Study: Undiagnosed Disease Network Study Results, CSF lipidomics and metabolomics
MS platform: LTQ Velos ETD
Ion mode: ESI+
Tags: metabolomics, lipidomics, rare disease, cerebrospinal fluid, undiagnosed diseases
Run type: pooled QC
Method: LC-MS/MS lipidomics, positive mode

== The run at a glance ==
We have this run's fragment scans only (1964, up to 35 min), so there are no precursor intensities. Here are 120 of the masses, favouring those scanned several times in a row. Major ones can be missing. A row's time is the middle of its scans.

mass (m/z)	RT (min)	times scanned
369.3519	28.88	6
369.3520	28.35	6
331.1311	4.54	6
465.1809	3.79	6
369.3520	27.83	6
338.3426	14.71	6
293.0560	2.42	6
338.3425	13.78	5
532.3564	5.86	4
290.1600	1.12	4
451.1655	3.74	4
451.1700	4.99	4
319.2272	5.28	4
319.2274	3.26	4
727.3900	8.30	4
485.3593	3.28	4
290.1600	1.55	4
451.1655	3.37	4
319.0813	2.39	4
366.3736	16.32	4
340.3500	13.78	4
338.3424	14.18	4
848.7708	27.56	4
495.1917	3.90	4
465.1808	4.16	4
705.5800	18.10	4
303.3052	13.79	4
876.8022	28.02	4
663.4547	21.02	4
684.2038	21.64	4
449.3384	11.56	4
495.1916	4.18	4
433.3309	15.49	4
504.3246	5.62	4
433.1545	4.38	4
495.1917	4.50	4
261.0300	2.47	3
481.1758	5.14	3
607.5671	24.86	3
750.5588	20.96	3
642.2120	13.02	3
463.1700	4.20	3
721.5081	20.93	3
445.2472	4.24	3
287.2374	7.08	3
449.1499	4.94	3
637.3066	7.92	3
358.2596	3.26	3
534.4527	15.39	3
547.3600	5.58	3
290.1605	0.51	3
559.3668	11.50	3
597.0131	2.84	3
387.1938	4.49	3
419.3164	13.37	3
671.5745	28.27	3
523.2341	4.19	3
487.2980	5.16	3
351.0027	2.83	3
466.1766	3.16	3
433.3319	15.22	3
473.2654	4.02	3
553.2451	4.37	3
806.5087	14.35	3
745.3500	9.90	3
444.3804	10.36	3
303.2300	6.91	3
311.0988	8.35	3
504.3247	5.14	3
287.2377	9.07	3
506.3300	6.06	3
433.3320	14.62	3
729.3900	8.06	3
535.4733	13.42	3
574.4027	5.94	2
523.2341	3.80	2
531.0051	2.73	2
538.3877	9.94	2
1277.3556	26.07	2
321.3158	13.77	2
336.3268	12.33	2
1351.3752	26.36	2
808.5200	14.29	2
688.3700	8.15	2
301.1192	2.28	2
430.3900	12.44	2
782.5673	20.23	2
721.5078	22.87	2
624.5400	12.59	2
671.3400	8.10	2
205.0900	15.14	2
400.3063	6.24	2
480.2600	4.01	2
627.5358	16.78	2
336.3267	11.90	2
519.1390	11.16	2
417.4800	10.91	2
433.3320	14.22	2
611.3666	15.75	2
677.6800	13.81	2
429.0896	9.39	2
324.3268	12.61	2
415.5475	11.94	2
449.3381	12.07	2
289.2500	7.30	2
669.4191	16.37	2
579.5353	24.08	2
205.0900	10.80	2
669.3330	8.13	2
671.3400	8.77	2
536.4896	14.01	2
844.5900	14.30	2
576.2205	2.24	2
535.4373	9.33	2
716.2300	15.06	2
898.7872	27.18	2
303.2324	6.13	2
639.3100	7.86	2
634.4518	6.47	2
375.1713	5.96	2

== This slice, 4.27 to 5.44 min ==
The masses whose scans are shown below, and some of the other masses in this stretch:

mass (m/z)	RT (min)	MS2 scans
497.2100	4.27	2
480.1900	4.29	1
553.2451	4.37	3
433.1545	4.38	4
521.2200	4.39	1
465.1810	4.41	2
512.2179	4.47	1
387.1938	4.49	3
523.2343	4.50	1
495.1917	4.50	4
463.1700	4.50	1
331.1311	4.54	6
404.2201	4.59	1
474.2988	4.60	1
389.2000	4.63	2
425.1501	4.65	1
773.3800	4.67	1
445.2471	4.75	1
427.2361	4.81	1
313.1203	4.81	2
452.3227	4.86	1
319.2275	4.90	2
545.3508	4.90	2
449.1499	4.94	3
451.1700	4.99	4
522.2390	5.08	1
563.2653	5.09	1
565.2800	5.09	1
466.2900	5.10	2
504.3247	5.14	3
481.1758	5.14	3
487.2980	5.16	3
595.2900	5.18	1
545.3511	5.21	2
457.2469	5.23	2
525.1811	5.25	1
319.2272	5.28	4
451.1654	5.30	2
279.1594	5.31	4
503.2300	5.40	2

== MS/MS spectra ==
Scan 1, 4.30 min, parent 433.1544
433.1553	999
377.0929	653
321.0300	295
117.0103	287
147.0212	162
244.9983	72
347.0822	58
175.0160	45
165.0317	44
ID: Neutral losses: C4H8 to 377.0929. Assigned product ions: 377.0929 C15H23O7P2+, 321.0300 C11H15O7P2+, 244.9983 C5H11O7P2+, 147.0212 C5H8O3P+. Tentative composition C19H31O7P2+. (p = 0.54).
Structure candidates for C19H30O7P2 [M+H]+, most likely first: CC(C)(C)c1ccc(OP2(=O)OCC3(COP(=O)(O)C3)CO2)c(C(C)(C)C)c1 (in silico) 16%; not listed 84%

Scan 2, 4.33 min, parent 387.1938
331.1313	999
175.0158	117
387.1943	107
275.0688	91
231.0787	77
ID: Neutral losses: C4H8 to 331.1313. Ranked ion formulas (unconfirmed): C19H32O6P+ 0.59; C24H28NaO3+ 0.09. The first would be C19H31O6P as [M+H]+. Under C19H32O6P+: peaks explained: 331.1313 C15H24O6P+, 275.0688 C11H16O6P+, 231.0787 C10H16O4P+, 175.0158 C6H8O4P+. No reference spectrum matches.

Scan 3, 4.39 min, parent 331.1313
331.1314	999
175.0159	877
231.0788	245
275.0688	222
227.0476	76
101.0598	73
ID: Neutral losses: C4H8 to 275.0688. Fragment formulas: 231.0788 C10H16O4P+, 175.0159 C6H8O4P+. Tentative composition C15H24O6P+. (p = 0.50).
Structure candidates for C15H23O6P [M+H]+, most likely first: CCCCOP(=O)(OCC1(CO)COC1)Oc1ccccc1 (in silico) 15%; not listed 85%

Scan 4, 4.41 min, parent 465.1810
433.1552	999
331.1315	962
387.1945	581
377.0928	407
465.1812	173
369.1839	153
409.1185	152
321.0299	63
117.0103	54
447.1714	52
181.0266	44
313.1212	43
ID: Neutral losses: CH4O to 433.1552, C4H8 to 409.1185. Ranked ion formulas (unconfirmed): C20H35O8P2+ 0.79. The first would be C20H34O8P2 as [M+H]+. Under C20H35O8P2+: fragment formulas: 447.1714 C20H33O7P2+, 433.1552 C19H31O7P2+, 409.1185 C16H27O8P2+, 377.0928 C15H23O7P2+, 369.1839 C19H30O5P+, 321.0299 C11H15O7P2+. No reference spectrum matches.

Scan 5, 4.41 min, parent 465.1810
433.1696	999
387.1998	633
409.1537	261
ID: Ranked ion formulas (unconfirmed): C29H25N2O4+ 0.18. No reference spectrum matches.

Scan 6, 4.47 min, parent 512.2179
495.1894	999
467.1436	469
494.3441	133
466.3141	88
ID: Tentative composition C25H31ClN7O3+.

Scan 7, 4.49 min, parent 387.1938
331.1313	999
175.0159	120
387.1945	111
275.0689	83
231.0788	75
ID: Neutral losses: C4H8 to 331.1313. Tentative composition C22H23N6O+. This ion alone may not settle the call. (p = 0.55)

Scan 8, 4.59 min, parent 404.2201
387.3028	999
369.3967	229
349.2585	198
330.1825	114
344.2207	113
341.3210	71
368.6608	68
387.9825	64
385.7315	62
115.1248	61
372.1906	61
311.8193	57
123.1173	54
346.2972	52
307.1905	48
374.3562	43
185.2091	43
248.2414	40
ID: Tentative composition C22H26N7O+. A better scan would help confirm this. Much of the strong signal is not assigned to this ion.

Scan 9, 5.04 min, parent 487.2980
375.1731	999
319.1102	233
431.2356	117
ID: Neutral losses: C4H8 to 431.2356. Peaks explained: 431.2356 C25H36O4P+, 375.1731 C21H28O4P+, 319.1102 C17H20O4P+. [M+H]+ of C29H43O4P; best candidate, uncertain: CC(C)(C)c1cc2c(c(C(C)(C)C)c1)OP(=O)(O)Oc1c(cc(C(C)(C)C)cc1C(C)(C)C)C2. (p = 0.54). Class: Organic phosphoric acids and derivatives.
Structure candidates for C29H43O4P [M+H]+, most likely first: CC(C)(C)c1cc2c(c(C(C)(C)C)c1)OP(=O)(O)Oc1c(cc(C(C)(C)C)cc1C(C)(C)C)C2 54%; CC(C)(C)c1ccc2c(C(C)(C)C)c1Cc1c(C(C)(C)C)ccc(c1C(C)(C)C)OP(=O)(O)O2 4%; COP1(=O)Oc2c(cc(C(C)(C)C)cc2C(C)(C)C)-c2cc(C(C)(C)C)cc(C(C)(C)C)c2O1 4%; CC(C)(C)c1cc2c(c(C(C)(C)C)c1)Cc1c(cc(C(C)(C)C)cc1C(C)(C)C)OP(=O)(O)O2 4%; not listed 34%

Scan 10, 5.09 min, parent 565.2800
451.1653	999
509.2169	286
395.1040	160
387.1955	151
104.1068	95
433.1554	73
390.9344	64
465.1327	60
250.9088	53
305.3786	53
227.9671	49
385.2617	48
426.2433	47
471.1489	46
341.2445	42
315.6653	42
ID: Neutral losses: C4H8 to 509.2169. By mass alone: 104.1068 C5H14NO+. No confident formula. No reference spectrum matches.

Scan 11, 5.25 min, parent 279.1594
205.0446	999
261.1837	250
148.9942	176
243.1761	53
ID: Composition C16H23O4+; not identified further. A better scan would help confirm this. Much of the strong signal is not assigned to this ion.

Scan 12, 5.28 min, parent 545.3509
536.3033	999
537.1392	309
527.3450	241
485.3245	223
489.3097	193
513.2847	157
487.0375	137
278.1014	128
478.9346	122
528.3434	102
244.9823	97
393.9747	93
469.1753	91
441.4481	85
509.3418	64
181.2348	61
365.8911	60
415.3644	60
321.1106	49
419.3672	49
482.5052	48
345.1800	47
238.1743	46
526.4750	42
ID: Tentative composition C31H50N2O4P+. This ion alone may not settle the call. Much of the strong signal is not assigned to this ion.

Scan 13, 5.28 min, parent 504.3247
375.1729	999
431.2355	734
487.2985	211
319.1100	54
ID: This mass peaks at the same time as that of scan 9, and together they fit one molecule, C29H43O4P, as [M+H]+ there and [M+NH4]+ here. That would make the ion C29H47NO4P+.
Structure candidates for C29H43O4P [M+NH4]+, most likely first: CC(C)(C)c1cc2c(c(C(C)(C)C)c1)OP(=O)(O)Oc1c(cc(C(C)(C)C)cc1C(C)(C)C)C2 47%; not listed 53%

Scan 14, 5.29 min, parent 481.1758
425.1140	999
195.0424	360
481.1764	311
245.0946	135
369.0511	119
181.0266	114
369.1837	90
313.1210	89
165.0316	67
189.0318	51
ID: Neutral losses: C4H8 to 425.1140. Ranked ion formulas (unconfirmed): C20H35O9P2+ 0.49; C25H31NaO6P+ 0.24. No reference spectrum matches.

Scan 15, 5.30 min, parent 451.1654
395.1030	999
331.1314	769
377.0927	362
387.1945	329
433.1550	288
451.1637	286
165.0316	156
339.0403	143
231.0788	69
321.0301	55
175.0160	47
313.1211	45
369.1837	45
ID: Neutral losses: H2O to 433.1550, C4H8 to 395.1030. Ranked ion formulas (unconfirmed): C19H33O8P2+ 0.84; C24H29NaO5P+ 0.10. The first would be C19H32O8P2 as [M+H]+. Under C19H33O8P2+: fragments: 433.1550 C19H31O7P2+, 395.1030 C15H25O8P2+, 377.0927 C15H23O7P2+, 165.0316 C5H10O4P+. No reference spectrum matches.

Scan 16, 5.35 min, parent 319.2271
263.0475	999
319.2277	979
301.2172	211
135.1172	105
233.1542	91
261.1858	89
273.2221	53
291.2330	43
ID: Neutral losses: H2O to 301.2172. Composition C20H31O3+; not identified further.

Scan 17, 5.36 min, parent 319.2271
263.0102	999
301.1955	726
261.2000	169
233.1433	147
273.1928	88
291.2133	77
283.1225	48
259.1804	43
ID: Composition C20H31O3+; not identified further. A better scan would help confirm this. Much of the strong signal is not assigned to this ion.

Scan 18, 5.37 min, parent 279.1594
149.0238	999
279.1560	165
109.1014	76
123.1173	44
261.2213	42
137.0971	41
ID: Fragment formulas: 149.0238 C8H5O3+, 109.1014 C8H13+. Ion C16H23O4+, likely [M+H]+ of C16H22O4; structure open. (p = 0.96) Class: Benzene and substituted derivatives.

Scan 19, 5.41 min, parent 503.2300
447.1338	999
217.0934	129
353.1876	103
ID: Tentative composition C28H31N4O5+. A better scan would help confirm this.

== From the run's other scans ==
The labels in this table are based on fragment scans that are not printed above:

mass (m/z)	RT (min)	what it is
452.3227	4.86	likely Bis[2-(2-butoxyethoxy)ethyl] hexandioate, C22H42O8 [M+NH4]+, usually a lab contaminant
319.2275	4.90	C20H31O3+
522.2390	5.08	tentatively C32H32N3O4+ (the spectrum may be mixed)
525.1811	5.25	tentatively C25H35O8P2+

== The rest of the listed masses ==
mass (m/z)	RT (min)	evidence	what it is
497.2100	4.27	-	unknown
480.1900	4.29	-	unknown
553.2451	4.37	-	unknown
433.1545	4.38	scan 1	tentatively C19H31O7P2+
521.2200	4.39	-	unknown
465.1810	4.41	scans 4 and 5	unknown
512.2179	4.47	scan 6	tentatively C25H31ClN7O3+
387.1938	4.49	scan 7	tentatively C22H23N6O+
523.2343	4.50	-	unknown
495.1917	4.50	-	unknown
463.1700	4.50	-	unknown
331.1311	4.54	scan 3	tentatively C15H24O6P+
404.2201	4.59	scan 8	tentatively C22H26N7O+ (the spectrum may be mixed)
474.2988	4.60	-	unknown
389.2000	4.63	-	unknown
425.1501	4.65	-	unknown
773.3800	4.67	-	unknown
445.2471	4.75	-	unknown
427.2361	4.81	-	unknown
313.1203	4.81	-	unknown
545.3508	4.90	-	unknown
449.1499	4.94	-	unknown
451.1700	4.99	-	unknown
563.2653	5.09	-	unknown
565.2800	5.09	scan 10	unknown
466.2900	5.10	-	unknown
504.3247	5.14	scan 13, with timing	probably [M+NH4]+ of the molecule that gives 487.2980 (C29H43O4P), usually a lab contaminant
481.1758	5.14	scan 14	unknown
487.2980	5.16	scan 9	tentatively CC(C)(C)c1cc2c(c(C(C)(C)C)c1)OP(=O)(O)Oc1c(cc(C(C)(C)C)cc1C(C)(C)C)C2, C29H43O4P [M+H]+, usually a lab contaminant
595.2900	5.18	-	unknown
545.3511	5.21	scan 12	tentatively C31H50N2O4P+ (the spectrum may be mixed)
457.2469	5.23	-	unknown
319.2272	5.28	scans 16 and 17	probably C20H31O3+
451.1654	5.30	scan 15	unknown
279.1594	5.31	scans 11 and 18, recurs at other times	probably C16H22O4 [M+H]+ (perhaps background, or a peak's tail)
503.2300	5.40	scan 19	tentatively C28H31N4O5+

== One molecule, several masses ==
- At 5.16 min, 2 masses probably come from one molecule, tentatively CC(C)(C)c1cc2c(c(C(C)(C)C)c1)OP(=O)(O)Oc1c(cc(C(C)(C)C)cc1C(C)(C)C)C2 (C29H43O4P), usually a lab contaminant: 487.2980 [M+H]+ and 504.3247 [M+NH4]+.